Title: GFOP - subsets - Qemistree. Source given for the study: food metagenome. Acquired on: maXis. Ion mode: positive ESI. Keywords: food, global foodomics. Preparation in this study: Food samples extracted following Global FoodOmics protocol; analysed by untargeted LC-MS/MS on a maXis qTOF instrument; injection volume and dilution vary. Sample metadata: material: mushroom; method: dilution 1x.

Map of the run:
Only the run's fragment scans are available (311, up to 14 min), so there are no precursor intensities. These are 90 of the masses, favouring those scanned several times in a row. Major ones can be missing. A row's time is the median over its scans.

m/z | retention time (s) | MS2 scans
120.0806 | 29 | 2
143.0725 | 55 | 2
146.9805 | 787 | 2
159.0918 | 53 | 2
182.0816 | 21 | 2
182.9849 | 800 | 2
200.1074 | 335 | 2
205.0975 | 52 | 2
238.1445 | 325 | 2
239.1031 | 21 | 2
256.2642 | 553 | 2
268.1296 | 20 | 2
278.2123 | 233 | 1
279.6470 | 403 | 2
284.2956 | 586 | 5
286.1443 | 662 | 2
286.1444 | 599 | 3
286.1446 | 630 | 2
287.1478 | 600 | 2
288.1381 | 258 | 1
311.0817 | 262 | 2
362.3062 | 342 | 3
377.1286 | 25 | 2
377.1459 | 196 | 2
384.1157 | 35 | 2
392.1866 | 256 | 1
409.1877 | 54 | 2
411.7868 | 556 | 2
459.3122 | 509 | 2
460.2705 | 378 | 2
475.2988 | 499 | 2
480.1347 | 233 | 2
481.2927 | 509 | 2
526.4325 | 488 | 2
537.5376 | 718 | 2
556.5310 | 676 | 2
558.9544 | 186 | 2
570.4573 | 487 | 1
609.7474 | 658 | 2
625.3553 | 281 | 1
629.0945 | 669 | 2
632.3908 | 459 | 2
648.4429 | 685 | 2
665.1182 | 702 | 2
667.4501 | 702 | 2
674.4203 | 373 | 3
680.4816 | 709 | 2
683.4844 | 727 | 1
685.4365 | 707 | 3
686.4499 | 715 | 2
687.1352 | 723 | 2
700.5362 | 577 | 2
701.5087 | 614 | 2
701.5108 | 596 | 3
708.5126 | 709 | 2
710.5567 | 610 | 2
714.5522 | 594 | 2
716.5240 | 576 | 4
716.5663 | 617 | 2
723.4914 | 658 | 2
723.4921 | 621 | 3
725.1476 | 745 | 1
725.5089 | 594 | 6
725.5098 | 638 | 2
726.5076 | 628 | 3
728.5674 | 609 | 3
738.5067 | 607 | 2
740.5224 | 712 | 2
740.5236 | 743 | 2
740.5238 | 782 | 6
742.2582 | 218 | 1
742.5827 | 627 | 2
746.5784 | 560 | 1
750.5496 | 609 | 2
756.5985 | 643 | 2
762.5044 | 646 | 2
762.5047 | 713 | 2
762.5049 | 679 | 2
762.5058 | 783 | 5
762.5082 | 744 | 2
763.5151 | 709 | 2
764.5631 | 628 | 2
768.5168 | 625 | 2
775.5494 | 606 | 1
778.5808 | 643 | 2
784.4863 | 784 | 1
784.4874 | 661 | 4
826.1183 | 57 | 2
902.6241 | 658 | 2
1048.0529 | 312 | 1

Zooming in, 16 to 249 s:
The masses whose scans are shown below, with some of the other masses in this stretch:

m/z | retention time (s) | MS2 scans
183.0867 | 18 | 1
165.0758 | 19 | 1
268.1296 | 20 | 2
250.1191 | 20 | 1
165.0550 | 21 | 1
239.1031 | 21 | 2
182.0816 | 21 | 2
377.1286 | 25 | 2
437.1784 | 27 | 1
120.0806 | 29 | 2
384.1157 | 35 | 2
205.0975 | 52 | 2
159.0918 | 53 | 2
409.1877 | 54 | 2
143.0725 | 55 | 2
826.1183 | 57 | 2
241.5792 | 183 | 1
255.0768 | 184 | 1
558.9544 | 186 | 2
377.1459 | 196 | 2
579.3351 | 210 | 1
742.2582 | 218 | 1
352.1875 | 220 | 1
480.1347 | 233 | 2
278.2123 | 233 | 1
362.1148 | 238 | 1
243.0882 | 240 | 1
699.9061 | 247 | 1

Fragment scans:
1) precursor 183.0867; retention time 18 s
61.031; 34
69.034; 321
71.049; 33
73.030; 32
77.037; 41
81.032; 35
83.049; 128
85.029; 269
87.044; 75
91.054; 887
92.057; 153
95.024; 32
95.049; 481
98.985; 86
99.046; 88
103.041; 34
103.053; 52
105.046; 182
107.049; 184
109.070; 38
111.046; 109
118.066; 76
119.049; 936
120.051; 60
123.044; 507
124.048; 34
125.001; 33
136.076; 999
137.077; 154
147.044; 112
Composition C6H15O6+; not identified further. Much of the strong signal is not assigned to this ion.

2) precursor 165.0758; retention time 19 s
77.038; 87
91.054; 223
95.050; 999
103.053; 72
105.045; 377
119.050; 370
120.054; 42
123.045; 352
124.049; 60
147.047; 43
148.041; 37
Ion C6H13O5+, likely [M+H]+ of C6H12O5; structure open. Much of the strong signal is not assigned to this ion.

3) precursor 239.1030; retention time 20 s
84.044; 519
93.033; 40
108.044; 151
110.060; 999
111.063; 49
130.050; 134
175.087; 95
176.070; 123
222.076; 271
Tentatively gamma-Glutaminyl-4-hydroxybenzene, NC(CCC(=O)Nc1ccc(O)cc1)C(=O)O or a related isomer (C11H14N2O4, [M+H]+). Confidence 0.51. Class: Carboxylic acids and derivatives.
Structure candidates for C11H14N2O4 [M+H]+, most likely first: gamma-Glutaminyl-4-hydroxybenzene, NC(CCC(=O)Nc1ccc(O)cc1)C(=O)O, p=0.42 | 2-amino-5-(2-hydroxyanilino)-5-oxopentanoic acid, NC(CCC(=O)Nc1ccccc1O)C(=O)O, p=0.07 | something else, p=0.51
Peaks: m/z 84.044 C4H6NO+ | m/z 93.033 C6H5O+ | m/z 108.044 C6H6NO+ | m/z 110.060 C6H8NO+ | m/z 130.050 C5H8NO3+ | m/z 175.087 C10H11N2O+ (CH2O2 + H2O lost) | m/z 176.070 C10H10NO2+ (CH5NO2 lost) | m/z 222.076 C11H12NO4+ (NH3 lost)

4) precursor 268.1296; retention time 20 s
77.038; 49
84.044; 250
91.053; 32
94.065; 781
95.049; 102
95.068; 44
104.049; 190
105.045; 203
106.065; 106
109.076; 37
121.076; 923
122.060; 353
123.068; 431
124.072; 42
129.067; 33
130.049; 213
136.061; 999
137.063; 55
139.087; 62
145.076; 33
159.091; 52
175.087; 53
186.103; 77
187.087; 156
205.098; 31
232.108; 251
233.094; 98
[M+H]+ of C12H17N3O4; best candidate, uncertain: Agaritine, NC(CCC(=O)NNc1ccc(CO)cc1)C(=O)O. Confidence 0.50. Class: Carboxylic acids and derivatives.
Structure candidates for C12H17N3O4 [M+H]+, most likely first: Agaritine, NC(CCC(=O)NNc1ccc(CO)cc1)C(=O)O, p=0.50 | something else, p=0.50
Peaks: m/z 84.044 C4H6NO+ | m/z 94.065 C6H8N+ | m/z 95.049 C6H7O+ | m/z 104.049 C7H6N+ | m/z 105.045 C6H5N2+ | m/z 106.065 C7H8N+ | m/z 121.076 C7H9N2+ | m/z 122.060 C7H8NO+ | m/z 123.068 C7H9NO+• | m/z 130.049 C5H8NO3+ | m/z 136.061 C4H10NO4+ | m/z 139.087 C7H11N2O+ | m/z 159.091 C10H11N2+ | m/z 175.087 C10H11N2O+ (C2H7NO3 lost) | m/z 186.103 C11H12N3+ | m/z 187.087 C11H11N2O+ | m/z 232.108 C12H14N3O2+ (2 H2O lost)

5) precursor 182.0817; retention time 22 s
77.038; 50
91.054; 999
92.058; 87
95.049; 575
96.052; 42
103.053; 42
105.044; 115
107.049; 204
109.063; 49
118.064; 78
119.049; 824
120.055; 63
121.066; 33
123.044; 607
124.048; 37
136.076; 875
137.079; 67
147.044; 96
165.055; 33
C9H11NO3, seen as [M+H]+. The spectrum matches Tyrosine, NC(Cc1ccc(O)cc1)C(=O)O (MSI level 2). Regioisomers cannot be ruled out by MS2.
Peaks: m/z 77.038 C6H5+ phenyl | m/z 91.054 C7H7+ benzyl/tropylium | m/z 95.049 C6H7O+ (C3H5NO2 lost) | m/z 103.053 C8H7+ (CH5NO3 lost) | m/z 107.049 C7H7O+ hydroxybenzyl | m/z 118.064 C8H8N+ (CH2O2 + H2O lost) | m/z 119.049 C8H7O+ (CH5NO2 lost) | m/z 123.044 C7H7O2+ (C2H5NO lost) | m/z 136.076 C8H10NO+ tyrosine immonium | m/z 147.044 C9H7O2+ (H2O + NH3 lost) | m/z 165.055 C9H9O3+ (NH3 lost)

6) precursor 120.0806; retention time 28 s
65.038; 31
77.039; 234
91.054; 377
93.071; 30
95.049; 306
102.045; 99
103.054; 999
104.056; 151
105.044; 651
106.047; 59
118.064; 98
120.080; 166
Composition C8H10N+; not identified further. Confidence 1.00.
Peaks: m/z 77.039 C6H5+ (C2H5N lost) | m/z 91.054 C7H7+ (CH3N lost) | m/z 103.054 C8H7+ (NH3 lost) | m/z 120.080 C8H10N+ precursor

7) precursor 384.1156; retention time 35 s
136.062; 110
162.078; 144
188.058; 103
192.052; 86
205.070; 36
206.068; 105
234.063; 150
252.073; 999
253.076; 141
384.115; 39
[M+H]+ of S-N6-succinyladenosine (C14H17N5O8); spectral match. O=C(O)CC(Nc1ncnc2c1ncn2C1OC(CO)C(O)C1O)C(=O)O Stereochemistry is not determined. Class: Purine nucleosides.
Peaks: m/z 136.062 C5H6N5+ protonated adenine | m/z 162.078 C7H8N5+ | m/z 188.058 C10H8N2O2+• | m/z 192.052 C7H6N5O2+ | m/z 206.068 C8H8N5O2+ | m/z 234.063 C9H8N5O3+ | m/z 252.073 C9H10N5O4+ | m/z 384.115 C14H18N5O8+ precursor

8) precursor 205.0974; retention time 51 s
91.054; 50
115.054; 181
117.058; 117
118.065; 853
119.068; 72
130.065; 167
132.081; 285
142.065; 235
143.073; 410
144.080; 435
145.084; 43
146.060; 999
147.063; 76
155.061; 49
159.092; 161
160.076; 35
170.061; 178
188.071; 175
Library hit: Tryptophan; C11H12N2O2; [M+H]+; O=C(O)C(N)Cc1c[nH]c2ccccc12. (Indoles and derivatives).
Peaks: m/z 91.054 C7H7+ | m/z 115.054 C9H7+ (C2H6N2O2 lost) | m/z 118.065 C8H8N+ (C3H5NO2 lost) | m/z 130.065 C9H8N+ indolylmethyl (quinolinium) | m/z 132.081 C9H10N+ (C2H3NO2 lost) | m/z 142.065 C10H8N+ (CH5NO2 lost) | m/z 143.073 C10H9N+• | m/z 144.080 C10H10N+ (CH3NO2 lost) | m/z 146.060 C9H8NO+ (C2H5NO lost) | m/z 159.092 C10H11N2+ tryptophan immonium | m/z 170.061 C11H8NO+ (H2O + NH3 lost) | m/z 188.071 C11H10NO2+ (NH3 lost)

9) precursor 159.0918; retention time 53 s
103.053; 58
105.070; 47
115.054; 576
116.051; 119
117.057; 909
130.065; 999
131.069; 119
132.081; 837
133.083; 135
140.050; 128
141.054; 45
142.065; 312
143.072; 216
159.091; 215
Ion C10H11N2+, likely [M+H]+ of C10H10N2; structure open. Confidence 0.94. Class: Indoles and derivatives.
Structure candidates for C10H10N2 [M+H]+, most likely first: 1,2,3,4-tetrahydropyrrolo[2,3-b]indole, c1ccc2c3c([nH]c2c1)NCC3, p=0.39 | 3-(aziridin-2-yl)-1H-indole, c1ccc2c(C3CN3)c[nH]c2c1, p=0.10 | 2-(1H-indol-3-yl)ethanimine, N=CCc1c[nH]c2ccccc12, p=0.06 | something else, p=0.45
Peaks: m/z 105.070 C8H9+ (C2H2N2 lost) | m/z 115.054 C9H7+ (CH4N2 lost) | m/z 117.057 C8H7N+• | m/z 130.065 C9H8N+ (CH3N lost) | m/z 132.081 C9H10N+ (HCN lost) | m/z 142.065 C10H8N+ (NH3 lost) | m/z 143.072 C10H9N+• | m/z 159.091 C10H11N2+ precursor

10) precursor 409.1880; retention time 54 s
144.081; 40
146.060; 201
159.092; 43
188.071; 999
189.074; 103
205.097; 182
Appears at about the same time as scan 8, and together they fit one molecule, C11H12N2O2, as [M+H]+ there and [2M+H]+ here. That would make the ion C22H25N4O4+.
Peaks: m/z 144.081 C10H10N+ | m/z 146.060 C9H8NO+ | m/z 159.092 C10H11N2+ | m/z 188.071 C11H10NO2+ | m/z 205.097 C11H13N2O2+

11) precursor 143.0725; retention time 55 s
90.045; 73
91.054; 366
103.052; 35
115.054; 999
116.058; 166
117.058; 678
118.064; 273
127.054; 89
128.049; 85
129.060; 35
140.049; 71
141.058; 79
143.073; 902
By mass alone: 128.049 C9H6N+, 127.054 C10H7+, 115.054 C9H7+. No formula scored well. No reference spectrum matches.

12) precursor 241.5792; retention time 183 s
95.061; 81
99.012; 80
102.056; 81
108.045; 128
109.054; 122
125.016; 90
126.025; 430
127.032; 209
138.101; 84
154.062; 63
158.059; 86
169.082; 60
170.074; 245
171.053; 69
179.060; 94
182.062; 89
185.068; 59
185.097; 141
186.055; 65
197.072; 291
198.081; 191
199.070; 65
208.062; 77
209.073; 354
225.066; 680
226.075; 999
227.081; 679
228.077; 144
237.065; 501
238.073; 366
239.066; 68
No formula scored well. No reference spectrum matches.

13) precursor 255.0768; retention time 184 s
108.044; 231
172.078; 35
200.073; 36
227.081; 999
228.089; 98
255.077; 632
Tentative composition C14H11N2O3+. Confidence 0.72.
Peaks: m/z 108.044 C6H6NO+ | m/z 227.081 C13H11N2O2+ (CO lost) | m/z 255.077 C14H11N2O3+ precursor

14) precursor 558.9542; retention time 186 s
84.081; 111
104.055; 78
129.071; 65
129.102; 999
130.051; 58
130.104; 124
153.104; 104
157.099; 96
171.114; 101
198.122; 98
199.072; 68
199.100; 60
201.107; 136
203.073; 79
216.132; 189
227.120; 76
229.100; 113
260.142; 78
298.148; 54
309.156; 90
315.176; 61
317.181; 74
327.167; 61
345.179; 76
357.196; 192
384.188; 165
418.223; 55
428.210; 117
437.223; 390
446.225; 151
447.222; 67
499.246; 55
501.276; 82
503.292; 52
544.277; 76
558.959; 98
By mass alone: 130.051 C5H8NO3+, 129.102 C6H13N2O+, 84.081 C5H10N+. No formula scored well. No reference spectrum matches.

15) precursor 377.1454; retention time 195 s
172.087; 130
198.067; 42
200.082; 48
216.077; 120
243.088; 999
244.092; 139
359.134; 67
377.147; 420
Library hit: Riboflavin; C17H20N4O6; [M+H]+; Cc1cc2nc3c(=O)[nH]c(=O)nc-3n(CC(O)C(O)C(O)CO)c2cc1C. Stereochemistry is not determined.
Peaks: m/z 172.087 C10H10N3+ | m/z 198.067 C11H8N3O+ | m/z 200.082 C11H10N3O+ | m/z 243.088 C12H11N4O2+ | m/z 359.134 C17H19N4O5+ (H2O lost) | m/z 377.147 C17H21N4O6+ precursor

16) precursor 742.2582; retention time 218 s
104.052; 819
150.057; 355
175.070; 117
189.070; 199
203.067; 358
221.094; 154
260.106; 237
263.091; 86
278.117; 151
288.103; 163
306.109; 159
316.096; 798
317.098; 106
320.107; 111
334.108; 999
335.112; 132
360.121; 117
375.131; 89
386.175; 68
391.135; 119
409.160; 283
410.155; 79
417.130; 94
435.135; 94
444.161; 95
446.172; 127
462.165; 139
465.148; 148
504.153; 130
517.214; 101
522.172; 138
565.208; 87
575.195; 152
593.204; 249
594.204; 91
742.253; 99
Ion C27H48N7O11S3+, likely [M+H]+ of C27H47N7O11S3; structure open. Confidence 0.75.
Peaks: m/z 104.052 C4H10NS+ | m/z 444.161 C19H30N3O5S2+ | m/z 742.253 C27H48N7O11S3+ precursor

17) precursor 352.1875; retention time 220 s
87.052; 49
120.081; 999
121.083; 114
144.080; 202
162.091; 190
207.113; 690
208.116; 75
[M+H]+ of C17H25N3O5; probably Ser-Phe-Val, CC(C)C(NC(=O)C(Cc1ccccc1)NC(=O)C(N)CO)C(=O)O or a near isomer. Confidence 0.72.
Peaks: m/z 120.081 C8H10N+ | m/z 162.091 C10H12NO+ | m/z 207.113 C11H15N2O2+

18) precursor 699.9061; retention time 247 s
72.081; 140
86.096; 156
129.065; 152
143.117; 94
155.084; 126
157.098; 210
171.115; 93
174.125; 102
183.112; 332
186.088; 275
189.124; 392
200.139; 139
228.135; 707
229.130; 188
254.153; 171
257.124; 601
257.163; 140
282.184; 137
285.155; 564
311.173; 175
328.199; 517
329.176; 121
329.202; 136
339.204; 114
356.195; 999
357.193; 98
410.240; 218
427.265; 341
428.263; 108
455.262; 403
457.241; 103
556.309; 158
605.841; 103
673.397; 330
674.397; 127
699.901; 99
By mass alone: 129.065 C5H9N2O2+, 86.096 C5H12N+, 72.081 C4H10N+. No formula scored well. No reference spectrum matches.

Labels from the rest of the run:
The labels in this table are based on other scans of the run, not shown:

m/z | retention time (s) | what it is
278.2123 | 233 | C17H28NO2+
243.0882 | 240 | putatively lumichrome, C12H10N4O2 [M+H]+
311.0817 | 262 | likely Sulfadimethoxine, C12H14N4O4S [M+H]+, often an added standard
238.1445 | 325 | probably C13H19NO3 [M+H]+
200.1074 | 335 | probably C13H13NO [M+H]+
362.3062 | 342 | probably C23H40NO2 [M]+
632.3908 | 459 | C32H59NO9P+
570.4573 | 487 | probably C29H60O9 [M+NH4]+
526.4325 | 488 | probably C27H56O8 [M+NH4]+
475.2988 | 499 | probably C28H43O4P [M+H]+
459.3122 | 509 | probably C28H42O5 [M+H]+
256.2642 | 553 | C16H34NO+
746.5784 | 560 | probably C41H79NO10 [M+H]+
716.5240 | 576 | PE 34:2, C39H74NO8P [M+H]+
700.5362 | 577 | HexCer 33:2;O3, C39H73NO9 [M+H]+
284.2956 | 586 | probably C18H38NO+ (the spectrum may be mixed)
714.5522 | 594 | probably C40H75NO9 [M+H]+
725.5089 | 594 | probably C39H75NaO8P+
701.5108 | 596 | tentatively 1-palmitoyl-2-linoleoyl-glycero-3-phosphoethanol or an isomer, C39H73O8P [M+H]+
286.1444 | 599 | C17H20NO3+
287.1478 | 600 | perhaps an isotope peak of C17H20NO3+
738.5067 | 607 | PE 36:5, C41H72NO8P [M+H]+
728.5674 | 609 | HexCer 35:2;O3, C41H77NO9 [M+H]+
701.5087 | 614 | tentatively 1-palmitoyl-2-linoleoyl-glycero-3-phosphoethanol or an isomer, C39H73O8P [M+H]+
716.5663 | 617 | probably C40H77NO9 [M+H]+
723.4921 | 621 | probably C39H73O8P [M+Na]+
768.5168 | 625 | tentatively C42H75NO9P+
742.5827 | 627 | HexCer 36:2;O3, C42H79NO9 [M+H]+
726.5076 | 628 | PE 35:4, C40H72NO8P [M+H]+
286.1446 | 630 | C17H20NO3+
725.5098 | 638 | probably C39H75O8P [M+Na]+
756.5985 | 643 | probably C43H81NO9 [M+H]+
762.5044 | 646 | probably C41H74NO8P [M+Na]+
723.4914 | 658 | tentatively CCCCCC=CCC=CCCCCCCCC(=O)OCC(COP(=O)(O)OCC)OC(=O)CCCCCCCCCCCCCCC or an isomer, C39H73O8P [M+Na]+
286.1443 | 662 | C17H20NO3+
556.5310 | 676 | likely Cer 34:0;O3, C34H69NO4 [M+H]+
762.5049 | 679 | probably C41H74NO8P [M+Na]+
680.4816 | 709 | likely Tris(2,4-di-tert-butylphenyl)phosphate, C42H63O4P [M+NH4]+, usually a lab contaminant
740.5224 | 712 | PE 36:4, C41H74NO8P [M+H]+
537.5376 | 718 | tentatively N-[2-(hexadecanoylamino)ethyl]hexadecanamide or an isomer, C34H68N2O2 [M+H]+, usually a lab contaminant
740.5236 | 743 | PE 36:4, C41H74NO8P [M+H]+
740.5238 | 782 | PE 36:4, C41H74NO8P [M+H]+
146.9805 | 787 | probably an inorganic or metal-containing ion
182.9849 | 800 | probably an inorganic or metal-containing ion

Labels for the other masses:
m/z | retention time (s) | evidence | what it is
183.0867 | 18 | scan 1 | probably C6H15O6+ (the spectrum may be mixed)
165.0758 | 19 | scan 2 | probably C6H12O5 [M+H]+ (the spectrum may be mixed)
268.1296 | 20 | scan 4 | tentatively Agaritine, C12H17N3O4 [M+H]+
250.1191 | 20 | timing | probably [M+H-H2O]+ of the molecule that gives 268.1296 (tentatively Agaritine)
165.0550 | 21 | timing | probably [M+H-NH3]+ of the molecule that gives 182.0816 (putatively Tyrosine)
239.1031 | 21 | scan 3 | tentatively gamma-Glutaminyl-4-hydroxybenzene or an isomer, C11H14N2O4 [M+H]+
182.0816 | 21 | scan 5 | putatively Tyrosine, C9H11NO3 [M+H]+
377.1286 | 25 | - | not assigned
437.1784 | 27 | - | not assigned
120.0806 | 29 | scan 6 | C8H10N+
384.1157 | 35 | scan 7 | putatively S-N6-succinyladenosine, C14H17N5O8 [M+H]+
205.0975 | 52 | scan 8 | putatively Tryptophan, C11H12N2O2 [M+H]+
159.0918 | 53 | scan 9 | probably C10H10N2 [M+H]+
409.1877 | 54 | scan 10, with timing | probably [2M+H]+ of the molecule that gives 205.0975 (putatively Tryptophan)
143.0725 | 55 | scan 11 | not assigned
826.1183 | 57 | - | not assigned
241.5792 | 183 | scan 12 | not assigned
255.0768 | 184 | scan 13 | tentatively C14H11N2O3+
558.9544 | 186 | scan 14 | not assigned
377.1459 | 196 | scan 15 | putatively Riboflavin, C17H20N4O6 [M+H]+
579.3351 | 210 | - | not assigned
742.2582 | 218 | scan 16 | probably C27H47N7O11S3 [M+H]+
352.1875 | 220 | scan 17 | likely Ser-Phe-Val or an isomer, C17H25N3O5 [M+H]+
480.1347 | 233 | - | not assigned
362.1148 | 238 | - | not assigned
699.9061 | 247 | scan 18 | not assigned
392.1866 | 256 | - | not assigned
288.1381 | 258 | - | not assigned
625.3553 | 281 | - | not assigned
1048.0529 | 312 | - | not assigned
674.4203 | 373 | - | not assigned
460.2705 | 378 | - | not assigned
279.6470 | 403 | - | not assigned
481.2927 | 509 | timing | probably [M+Na]+ of the molecule that gives 459.3122 (C28H42O5)
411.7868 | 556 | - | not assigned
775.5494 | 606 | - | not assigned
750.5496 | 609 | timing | probably [M+Na]+ of the molecule that gives 728.5674 (HexCer 35:2;O3)
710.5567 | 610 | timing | probably [M+H-H2O]+ of the molecule that gives 728.5674 (HexCer 35:2;O3)
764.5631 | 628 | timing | probably [M+Na]+ of the molecule that gives 742.5827 (HexCer 36:2;O3)
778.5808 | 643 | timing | probably [M+Na]+ of the molecule that gives 756.5985 (C43H81NO9)
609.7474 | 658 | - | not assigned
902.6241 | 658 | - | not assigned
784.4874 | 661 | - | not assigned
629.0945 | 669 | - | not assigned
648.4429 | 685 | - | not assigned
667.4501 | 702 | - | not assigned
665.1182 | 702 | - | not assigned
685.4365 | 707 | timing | probably [M+Na]+ of the molecule that gives 680.4816 (likely Tris(2,4-di-tert-butylphenyl)phosphate), usually a lab contaminant
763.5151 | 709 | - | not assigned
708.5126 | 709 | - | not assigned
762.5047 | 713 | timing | probably [M+Na]+ of the molecule that gives 740.5224 (PE 36:4)
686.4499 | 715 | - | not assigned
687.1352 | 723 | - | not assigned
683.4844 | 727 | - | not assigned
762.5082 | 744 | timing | probably [M+Na]+ of the molecule that gives 740.5236 (PE 36:4)
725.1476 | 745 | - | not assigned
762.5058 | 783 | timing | probably [M+Na]+ of the molecule that gives 740.5238 (PE 36:4)
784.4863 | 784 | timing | probably [M+2Na-H]+ of the molecule that gives 740.5238 (PE 36:4)

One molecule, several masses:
- At 20 s, 2 masses probably come from one molecule, tentatively Agaritine (C12H17N3O4): 268.1296 [M+H]+ and 250.1191 [M+H-H2O]+.
- At 21 s, 2 masses probably come from one molecule, putatively Tyrosine (C9H11NO3): 182.0816 [M+H]+ and 165.0550 [M+H-NH3]+.
- At 52 s, 2 masses probably come from one molecule, putatively Tryptophan (C11H12N2O2): 205.0975 [M+H]+ and 409.1877 [2M+H]+.
- At 509 s, 2 masses probably come from one molecule, C28H42O5: 459.3122 [M+H]+ and 481.2927 [M+Na]+.
- At 609 s, 3 masses probably come from one molecule, HexCer 35:2;O3 (C41H77NO9): 728.5674 [M+H]+, 750.5496 [M+Na]+ and 710.5567 [M+H-H2O]+.
- At 627 s, 2 masses probably come from one molecule, HexCer 36:2;O3 (C42H79NO9): 742.5827 [M+H]+ and 764.5631 [M+Na]+.
- At 643 s, 2 masses probably come from one molecule, C43H81NO9: 756.5985 [M+H]+ and 778.5808 [M+Na]+.
- At 709 s, 2 masses probably come from one molecule, likely Tris(2,4-di-tert-butylphenyl)phosphate (C42H63O4P), usually a lab contaminant: 680.4816 [M+NH4]+ and 685.4365 [M+Na]+.
- At 712 s, 2 masses probably come from one molecule, PE 36:4 (C41H74NO8P): 740.5224 [M+H]+ and 762.5047 [M+Na]+.
- At 743 s, 2 masses probably come from one molecule, PE 36:4 (C41H74NO8P): 740.5236 [M+H]+ and 762.5082 [M+Na]+.
- At 782 s, 3 masses probably come from one molecule, PE 36:4 (C41H74NO8P): 740.5238 [M+H]+, 762.5058 [M+Na]+ and 784.4863 [M+2Na-H]+.